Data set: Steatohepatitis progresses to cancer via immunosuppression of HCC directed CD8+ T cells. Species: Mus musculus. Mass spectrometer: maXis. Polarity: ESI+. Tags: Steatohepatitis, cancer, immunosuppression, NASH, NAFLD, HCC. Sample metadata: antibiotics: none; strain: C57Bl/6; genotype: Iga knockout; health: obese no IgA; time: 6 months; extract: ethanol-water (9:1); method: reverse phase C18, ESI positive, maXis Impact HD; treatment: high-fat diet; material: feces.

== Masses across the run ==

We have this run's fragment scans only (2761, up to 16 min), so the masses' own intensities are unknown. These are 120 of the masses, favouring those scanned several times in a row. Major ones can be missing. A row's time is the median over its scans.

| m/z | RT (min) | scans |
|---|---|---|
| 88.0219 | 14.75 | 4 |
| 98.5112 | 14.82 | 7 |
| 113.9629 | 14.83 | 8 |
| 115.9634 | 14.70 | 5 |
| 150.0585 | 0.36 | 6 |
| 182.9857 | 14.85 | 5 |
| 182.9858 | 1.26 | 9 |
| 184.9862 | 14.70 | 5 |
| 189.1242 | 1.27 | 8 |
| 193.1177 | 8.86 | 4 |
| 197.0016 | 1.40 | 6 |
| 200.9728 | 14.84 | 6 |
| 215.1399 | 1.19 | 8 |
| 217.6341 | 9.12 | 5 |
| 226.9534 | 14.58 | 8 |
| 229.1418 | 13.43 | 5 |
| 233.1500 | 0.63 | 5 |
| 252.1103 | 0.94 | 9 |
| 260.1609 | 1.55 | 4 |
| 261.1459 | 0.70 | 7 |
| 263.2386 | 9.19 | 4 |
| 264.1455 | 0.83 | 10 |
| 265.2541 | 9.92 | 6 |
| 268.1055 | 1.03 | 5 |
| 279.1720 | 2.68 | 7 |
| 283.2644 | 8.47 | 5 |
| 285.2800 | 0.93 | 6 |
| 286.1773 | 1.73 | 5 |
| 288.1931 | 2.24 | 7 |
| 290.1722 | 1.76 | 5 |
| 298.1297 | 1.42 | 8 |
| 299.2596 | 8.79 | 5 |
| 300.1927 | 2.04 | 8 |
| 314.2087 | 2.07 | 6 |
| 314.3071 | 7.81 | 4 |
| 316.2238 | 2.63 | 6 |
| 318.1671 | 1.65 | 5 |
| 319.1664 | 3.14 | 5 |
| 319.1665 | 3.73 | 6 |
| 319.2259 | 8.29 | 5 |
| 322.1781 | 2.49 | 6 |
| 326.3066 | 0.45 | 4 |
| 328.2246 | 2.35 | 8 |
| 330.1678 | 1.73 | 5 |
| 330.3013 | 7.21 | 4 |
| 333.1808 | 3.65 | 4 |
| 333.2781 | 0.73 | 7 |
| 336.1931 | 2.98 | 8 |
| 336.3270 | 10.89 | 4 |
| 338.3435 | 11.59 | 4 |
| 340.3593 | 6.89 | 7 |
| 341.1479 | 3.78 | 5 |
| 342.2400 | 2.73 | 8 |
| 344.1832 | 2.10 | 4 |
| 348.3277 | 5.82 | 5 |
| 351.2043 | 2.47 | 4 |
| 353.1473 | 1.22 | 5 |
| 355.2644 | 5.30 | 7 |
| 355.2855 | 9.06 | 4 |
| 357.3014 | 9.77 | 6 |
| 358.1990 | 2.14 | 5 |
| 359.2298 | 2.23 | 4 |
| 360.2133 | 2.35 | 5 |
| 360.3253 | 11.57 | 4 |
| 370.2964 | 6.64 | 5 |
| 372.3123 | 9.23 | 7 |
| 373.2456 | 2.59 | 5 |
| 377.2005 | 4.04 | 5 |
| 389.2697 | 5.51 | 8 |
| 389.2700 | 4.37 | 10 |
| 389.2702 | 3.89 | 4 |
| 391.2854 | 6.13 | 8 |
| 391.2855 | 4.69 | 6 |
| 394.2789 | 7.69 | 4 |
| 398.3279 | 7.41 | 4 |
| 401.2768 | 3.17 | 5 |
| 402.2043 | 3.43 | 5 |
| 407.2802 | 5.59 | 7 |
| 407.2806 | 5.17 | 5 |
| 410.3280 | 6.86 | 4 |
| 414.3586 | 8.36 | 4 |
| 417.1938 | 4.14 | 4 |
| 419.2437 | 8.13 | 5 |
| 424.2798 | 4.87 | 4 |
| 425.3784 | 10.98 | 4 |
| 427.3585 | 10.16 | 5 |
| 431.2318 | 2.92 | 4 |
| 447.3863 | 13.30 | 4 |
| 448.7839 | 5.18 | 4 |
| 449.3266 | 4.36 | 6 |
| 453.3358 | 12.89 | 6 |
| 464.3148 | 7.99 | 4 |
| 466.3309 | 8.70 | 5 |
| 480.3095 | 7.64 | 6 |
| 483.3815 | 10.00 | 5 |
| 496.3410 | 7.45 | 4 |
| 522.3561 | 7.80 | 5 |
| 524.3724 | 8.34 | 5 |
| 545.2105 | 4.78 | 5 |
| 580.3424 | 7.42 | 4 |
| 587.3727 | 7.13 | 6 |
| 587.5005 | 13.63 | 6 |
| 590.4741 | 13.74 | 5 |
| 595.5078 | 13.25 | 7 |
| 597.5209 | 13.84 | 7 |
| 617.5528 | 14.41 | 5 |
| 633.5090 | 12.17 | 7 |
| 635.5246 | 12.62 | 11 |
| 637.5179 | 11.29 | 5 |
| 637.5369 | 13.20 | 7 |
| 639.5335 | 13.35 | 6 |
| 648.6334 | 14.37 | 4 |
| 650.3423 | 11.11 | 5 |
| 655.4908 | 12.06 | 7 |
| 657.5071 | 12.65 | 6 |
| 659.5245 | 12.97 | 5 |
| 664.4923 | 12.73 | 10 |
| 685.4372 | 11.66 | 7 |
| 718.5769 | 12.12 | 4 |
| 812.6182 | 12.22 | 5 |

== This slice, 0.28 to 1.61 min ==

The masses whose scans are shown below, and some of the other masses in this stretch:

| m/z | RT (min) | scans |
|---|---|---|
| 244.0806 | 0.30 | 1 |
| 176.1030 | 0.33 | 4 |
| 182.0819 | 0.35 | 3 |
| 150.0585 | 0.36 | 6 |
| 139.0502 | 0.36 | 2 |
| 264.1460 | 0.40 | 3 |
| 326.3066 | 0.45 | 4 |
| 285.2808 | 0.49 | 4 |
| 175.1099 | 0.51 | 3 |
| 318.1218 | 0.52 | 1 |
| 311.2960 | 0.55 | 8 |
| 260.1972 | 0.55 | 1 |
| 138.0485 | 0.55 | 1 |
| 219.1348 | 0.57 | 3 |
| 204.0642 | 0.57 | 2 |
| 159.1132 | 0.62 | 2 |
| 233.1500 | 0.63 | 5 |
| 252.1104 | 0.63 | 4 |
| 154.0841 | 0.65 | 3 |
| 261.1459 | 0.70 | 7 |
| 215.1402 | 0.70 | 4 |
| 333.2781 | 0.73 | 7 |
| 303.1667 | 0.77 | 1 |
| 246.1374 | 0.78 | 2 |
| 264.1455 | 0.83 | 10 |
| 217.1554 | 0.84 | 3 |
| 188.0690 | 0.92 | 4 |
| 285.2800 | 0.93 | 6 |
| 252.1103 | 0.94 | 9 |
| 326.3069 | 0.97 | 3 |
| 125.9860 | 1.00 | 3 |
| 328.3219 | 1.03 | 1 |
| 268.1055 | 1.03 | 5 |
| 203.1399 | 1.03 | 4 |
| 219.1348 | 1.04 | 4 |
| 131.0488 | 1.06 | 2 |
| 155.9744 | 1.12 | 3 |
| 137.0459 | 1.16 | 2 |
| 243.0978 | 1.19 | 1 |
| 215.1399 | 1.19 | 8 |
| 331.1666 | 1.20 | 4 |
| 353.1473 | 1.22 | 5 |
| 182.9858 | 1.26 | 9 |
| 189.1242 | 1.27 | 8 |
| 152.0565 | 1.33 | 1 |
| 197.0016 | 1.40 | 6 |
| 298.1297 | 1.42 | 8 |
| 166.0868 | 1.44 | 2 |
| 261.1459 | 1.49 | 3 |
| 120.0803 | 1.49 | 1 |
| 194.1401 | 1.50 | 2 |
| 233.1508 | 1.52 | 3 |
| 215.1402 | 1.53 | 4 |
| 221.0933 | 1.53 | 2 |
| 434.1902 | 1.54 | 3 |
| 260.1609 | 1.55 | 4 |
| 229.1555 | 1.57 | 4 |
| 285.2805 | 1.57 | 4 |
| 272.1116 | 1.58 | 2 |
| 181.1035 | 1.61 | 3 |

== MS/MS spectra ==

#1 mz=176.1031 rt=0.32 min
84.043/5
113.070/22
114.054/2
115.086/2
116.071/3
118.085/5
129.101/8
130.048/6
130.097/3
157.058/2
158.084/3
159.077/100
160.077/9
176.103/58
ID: Ion C6H14N3O3+, likely [M+H]+ of C6H13N3O3; structure open. This scan alone may not settle the call.
Annotated peaks: 113.070 C5H9N2O+ | 159.077 C6H11N2O3+ | 176.103 precursor
Ranked candidates for C6H13N3O3 [M+H]+: 0.23 Citrulline, NC(=O)NCCCC(N)C(=O)O | 0.77 other

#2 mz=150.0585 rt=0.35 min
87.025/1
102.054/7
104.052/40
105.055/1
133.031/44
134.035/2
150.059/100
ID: [M+H]+ of C5H11NO2S, probably Methionine, CSCCC(N)C(=O)O. Class: Carboxylic acids and derivatives. This scan alone may not settle the call.
Annotated peaks: 102.054 C4H8NO2+ | 133.031 C5H9O2S+ | 150.059 precursor
Ranked candidates for C5H11NO2S [M+H]+: 0.85 Methionine, CSCCC(N)C(=O)O | 0.15 other

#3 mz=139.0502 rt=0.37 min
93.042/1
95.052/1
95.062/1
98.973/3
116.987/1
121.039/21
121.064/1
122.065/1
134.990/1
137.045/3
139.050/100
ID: Ion C6H7N2O2+, likely [M+H]+ of C6H6N2O2; structure open. This scan alone may not settle the call.
Annotated peaks: 121.039 C6H5N2O+
Ranked candidates for C6H6N2O2 [M+H]+: 0.32 Urocanic acid, O=C(O)C=Cc1cnc[nH]1 | 0.68 other

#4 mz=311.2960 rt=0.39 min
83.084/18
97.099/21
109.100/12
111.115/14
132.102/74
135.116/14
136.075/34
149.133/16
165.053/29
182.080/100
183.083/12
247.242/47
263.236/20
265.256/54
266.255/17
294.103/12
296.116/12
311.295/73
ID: Composition C20H39O2+; not identified further. This scan alone may not settle the call. Much of the strong signal is not assigned to this ion.

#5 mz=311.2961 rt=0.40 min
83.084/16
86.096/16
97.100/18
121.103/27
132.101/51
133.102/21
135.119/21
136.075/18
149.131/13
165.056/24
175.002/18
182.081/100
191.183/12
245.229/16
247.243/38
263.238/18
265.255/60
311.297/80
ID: Small ions: 97.100 C7H13+, 86.096 C5H12N+. Commonly read as 86.096 (leucine or isoleucine immonium), though other structures fit. No confident formula. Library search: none.

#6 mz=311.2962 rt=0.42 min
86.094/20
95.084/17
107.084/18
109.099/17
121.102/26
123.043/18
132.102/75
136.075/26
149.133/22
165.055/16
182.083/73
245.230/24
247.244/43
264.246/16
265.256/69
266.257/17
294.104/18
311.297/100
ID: No confident formula. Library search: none.

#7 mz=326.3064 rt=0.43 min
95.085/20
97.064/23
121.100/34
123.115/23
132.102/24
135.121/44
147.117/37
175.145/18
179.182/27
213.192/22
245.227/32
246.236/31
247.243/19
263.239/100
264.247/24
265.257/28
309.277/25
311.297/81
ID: Composition C20H40NO2+; not identified further. This scan alone may not settle the call.

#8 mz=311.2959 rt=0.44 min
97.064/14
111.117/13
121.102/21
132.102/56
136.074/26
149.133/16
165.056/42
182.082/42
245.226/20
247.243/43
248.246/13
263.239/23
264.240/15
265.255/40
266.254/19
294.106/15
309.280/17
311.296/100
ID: Small ions: 111.117 C8H15+. No confident formula. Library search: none.

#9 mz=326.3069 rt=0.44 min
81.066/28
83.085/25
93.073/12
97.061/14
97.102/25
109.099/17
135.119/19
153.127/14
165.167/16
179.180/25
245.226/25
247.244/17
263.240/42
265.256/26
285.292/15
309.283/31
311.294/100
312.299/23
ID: Composition C20H40NO2+; not identified further. This scan alone may not settle the call.

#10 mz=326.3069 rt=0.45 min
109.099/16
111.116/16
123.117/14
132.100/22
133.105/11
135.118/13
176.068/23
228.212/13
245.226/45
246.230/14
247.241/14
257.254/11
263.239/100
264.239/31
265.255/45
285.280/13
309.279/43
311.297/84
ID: Composition C20H40NO2+; not identified further. This scan alone may not settle the call.

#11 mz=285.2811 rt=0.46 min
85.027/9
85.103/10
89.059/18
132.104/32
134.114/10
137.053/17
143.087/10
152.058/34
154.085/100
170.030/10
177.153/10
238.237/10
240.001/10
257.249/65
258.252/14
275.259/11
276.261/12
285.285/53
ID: Neutral losses: C2H4 to 257.249. No confident formula. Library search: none.

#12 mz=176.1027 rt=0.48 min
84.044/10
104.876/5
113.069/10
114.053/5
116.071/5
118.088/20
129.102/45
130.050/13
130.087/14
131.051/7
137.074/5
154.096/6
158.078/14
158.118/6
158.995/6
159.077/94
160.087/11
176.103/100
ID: Ion C6H14N3O3+, likely [M+H]+ of C6H13N3O3; structure open. This scan alone may not settle the call.
Annotated peaks: 84.044 C4H6NO+ | 116.071 C5H10NO2+ | 130.050 C5H8NO3+ | 159.077 C6H11N2O3+ | 176.103 precursor
Ranked candidates for C6H13N3O3 [M+H]+: 0.21 Citrulline, NC(=O)NCCCC(N)C(=O)O | 0.06 N-(2-aminoethoxy)-3-formamidopropanamide, NCCONC(=O)CCNC=O | 0.73 other

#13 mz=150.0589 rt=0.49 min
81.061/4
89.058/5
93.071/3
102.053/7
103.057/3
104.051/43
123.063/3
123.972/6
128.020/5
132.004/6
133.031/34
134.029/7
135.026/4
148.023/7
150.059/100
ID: Composition C5H12NO2S+; not identified further. This scan alone may not settle the call.

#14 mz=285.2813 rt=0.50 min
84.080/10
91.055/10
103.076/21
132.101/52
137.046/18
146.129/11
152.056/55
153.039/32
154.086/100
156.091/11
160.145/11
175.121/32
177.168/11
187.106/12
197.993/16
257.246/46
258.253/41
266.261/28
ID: Small ions: 103.076 C5H11O2+, 84.080 C5H10N+. No confident formula. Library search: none.

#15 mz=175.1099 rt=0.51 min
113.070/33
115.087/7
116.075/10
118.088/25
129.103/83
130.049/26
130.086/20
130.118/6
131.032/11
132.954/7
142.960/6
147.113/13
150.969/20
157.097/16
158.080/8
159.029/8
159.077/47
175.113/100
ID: Small ions: 129.103 C6H13N2O+, 115.087 C5H11N2O+. No confident formula. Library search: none.

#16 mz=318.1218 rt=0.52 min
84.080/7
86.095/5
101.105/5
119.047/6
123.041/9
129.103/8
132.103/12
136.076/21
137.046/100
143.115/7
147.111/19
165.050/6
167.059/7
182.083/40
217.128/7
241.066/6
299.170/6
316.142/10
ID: Small ions: 136.076 C8H10NO+, 132.103 C6H14NO2+, 129.103 C6H13N2O+, 84.080 C5H10N+. Commonly read as 136.076 (tyrosine immonium), though other structures fit. No confident formula. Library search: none.

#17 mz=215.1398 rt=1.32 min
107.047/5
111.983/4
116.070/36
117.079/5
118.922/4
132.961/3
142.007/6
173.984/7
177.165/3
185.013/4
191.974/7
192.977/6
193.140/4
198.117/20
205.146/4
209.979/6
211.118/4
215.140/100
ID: Tentative composition C10H19N2O3+.

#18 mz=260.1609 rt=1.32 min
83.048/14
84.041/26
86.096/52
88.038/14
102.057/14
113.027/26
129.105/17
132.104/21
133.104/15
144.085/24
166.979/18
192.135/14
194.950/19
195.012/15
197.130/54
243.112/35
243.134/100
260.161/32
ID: Composition C11H22N3O4+; not identified further.

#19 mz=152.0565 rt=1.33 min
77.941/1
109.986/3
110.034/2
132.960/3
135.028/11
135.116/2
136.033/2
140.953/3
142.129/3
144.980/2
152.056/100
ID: Composition C5H6N5O+; not identified further.

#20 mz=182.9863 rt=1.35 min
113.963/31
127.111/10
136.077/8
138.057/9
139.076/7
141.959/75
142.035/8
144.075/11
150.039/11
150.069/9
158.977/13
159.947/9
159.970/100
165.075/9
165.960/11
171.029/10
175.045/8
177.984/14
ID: Likely inorganic or metal-containing ion. This scan alone may not settle the call.

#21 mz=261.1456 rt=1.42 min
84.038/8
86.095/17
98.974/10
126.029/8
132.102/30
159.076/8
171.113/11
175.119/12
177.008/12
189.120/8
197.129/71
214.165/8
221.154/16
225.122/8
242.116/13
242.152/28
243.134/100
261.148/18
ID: Ion C11H21N2O5+, likely [M+H]+ of C11H20N2O5; structure open. Class: Carboxylic acids and derivatives.
Annotated peaks: 132.102 C6H14NO2+ | 159.076 C6H11N2O3+ | 171.113 C8H15N2O2+ | 197.129 C10H17N2O2+ | 225.122 C11H17N2O3+ | 243.134 C11H19N2O4+

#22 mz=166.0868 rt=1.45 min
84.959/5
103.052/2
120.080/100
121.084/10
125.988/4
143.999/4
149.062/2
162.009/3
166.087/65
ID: [M+H]+ of C9H11NO2, probably Phenylalanine, NC(Cc1ccccc1)C(=O)O. Class: Carboxylic acids and derivatives. This scan alone may not settle the call.
Annotated peaks: 120.080 C8H10N+ phenylalanine immonium | 166.087 precursor
Ranked candidates for C9H11NO2 [M+H]+: 0.86 Phenylalanine, NC(Cc1ccccc1)C(=O)O | 0.14 other

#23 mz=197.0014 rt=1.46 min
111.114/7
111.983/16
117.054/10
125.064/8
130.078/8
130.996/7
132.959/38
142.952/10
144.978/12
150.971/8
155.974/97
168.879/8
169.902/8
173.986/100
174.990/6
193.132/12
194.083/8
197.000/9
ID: Likely inorganic or metal-containing ion.

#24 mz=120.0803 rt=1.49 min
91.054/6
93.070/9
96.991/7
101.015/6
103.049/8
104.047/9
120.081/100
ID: Composition C8H10N+; not identified further. This scan alone may not settle the call.

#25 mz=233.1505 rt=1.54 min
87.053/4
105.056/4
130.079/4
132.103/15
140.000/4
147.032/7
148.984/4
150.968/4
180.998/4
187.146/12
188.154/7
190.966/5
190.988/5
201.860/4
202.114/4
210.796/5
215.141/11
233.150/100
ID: Ion C10H21N2O4+, likely [M+H]+ of C10H20N2O4; structure open.

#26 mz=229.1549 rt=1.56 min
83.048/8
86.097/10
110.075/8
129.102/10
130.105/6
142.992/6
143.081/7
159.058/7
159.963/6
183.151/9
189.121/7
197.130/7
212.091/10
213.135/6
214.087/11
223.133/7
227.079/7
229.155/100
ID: Composition C11H21N2O3+; not identified further. This scan alone may not settle the call.

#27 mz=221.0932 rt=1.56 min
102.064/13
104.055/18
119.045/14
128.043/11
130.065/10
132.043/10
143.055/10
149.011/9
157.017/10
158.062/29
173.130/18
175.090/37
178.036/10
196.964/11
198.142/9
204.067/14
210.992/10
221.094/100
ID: Composition C11H13N2O3+; not identified further. This scan alone may not settle the call.

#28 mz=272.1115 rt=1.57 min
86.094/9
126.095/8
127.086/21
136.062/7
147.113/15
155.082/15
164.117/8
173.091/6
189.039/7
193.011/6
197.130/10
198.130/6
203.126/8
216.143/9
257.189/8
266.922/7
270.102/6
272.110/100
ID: Composition C10H19NNaO6+; not identified further. Another ion of the same compound would help confirm this.

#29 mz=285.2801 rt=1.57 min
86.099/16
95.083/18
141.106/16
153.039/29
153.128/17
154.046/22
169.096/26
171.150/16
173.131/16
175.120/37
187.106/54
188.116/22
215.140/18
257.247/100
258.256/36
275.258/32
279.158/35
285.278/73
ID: Neutral losses: C2H4 to 257.247. No confident formula. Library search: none.

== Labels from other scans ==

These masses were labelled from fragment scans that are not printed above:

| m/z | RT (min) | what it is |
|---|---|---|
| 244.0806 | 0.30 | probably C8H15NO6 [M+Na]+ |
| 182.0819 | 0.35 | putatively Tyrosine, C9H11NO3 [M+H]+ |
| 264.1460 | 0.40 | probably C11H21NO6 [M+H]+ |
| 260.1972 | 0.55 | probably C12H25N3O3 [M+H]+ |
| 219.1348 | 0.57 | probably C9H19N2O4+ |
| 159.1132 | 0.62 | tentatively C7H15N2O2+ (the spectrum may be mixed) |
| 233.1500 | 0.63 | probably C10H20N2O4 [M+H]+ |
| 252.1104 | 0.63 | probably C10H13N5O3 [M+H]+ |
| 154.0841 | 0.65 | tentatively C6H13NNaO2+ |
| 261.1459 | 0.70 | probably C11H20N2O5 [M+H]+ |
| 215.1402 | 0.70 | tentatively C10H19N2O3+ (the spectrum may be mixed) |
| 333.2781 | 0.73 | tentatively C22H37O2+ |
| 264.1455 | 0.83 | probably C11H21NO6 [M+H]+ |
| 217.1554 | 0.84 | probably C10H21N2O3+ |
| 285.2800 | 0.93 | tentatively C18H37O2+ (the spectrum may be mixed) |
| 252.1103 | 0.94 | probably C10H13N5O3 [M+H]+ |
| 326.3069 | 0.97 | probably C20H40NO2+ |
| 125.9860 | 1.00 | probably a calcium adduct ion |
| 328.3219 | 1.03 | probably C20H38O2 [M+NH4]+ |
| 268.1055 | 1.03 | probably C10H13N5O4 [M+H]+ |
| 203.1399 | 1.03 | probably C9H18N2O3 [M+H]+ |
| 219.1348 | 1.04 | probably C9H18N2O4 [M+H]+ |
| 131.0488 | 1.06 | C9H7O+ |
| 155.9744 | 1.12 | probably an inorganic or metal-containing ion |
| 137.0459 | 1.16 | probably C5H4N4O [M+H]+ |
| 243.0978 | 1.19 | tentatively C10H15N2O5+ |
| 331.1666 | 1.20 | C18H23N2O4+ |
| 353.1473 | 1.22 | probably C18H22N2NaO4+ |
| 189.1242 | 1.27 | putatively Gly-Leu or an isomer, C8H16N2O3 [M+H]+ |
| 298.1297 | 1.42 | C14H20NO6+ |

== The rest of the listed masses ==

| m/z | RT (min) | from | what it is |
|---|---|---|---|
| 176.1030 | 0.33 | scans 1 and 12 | probably C6H13N3O3 [M+H]+ |
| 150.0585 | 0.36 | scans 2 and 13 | likely Methionine, C5H11NO2S [M+H]+ |
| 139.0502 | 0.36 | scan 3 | probably C6H6N2O2 [M+H]+ |
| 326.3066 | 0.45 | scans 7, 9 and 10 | probably C20H40NO2+ |
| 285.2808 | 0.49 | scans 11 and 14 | unknown |
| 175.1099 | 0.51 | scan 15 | unknown |
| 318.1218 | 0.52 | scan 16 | unknown |
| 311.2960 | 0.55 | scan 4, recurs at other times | probably C20H39O2+ (the spectrum may be mixed) (perhaps background, or a peak's tail) |
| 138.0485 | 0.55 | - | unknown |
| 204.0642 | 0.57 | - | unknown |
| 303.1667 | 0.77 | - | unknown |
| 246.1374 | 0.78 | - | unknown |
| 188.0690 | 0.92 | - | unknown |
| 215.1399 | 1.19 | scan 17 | tentatively C10H19N2O3+ |
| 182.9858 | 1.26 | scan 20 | probably an inorganic or metal-containing ion |
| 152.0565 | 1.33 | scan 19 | probably C5H6N5O+ |
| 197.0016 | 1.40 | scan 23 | probably an inorganic or metal-containing ion |
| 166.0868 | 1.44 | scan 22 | likely Phenylalanine, C9H11NO2 [M+H]+ |
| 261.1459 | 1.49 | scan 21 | probably C11H20N2O5 [M+H]+ |
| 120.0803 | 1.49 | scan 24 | probably C8H10N+ |
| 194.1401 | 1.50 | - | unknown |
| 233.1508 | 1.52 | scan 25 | probably C10H20N2O4 [M+H]+ |
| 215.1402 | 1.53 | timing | probably [M+H-H2O]+ of the molecule that gives 233.1508 (C10H20N2O4) |
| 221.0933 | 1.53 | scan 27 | probably C11H13N2O3+ |
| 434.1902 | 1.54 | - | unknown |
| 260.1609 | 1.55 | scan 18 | probably C11H22N3O4+ |
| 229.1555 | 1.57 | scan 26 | probably C11H21N2O3+ |
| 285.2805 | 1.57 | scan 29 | unknown |
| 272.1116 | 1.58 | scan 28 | probably C10H19NNaO6+ |
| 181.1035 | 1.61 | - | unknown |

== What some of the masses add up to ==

- At 1.52 min, 2 masses probably come from one molecule, C10H20N2O4: 233.1508 [M+H]+ and 215.1402 [M+H-H2O]+.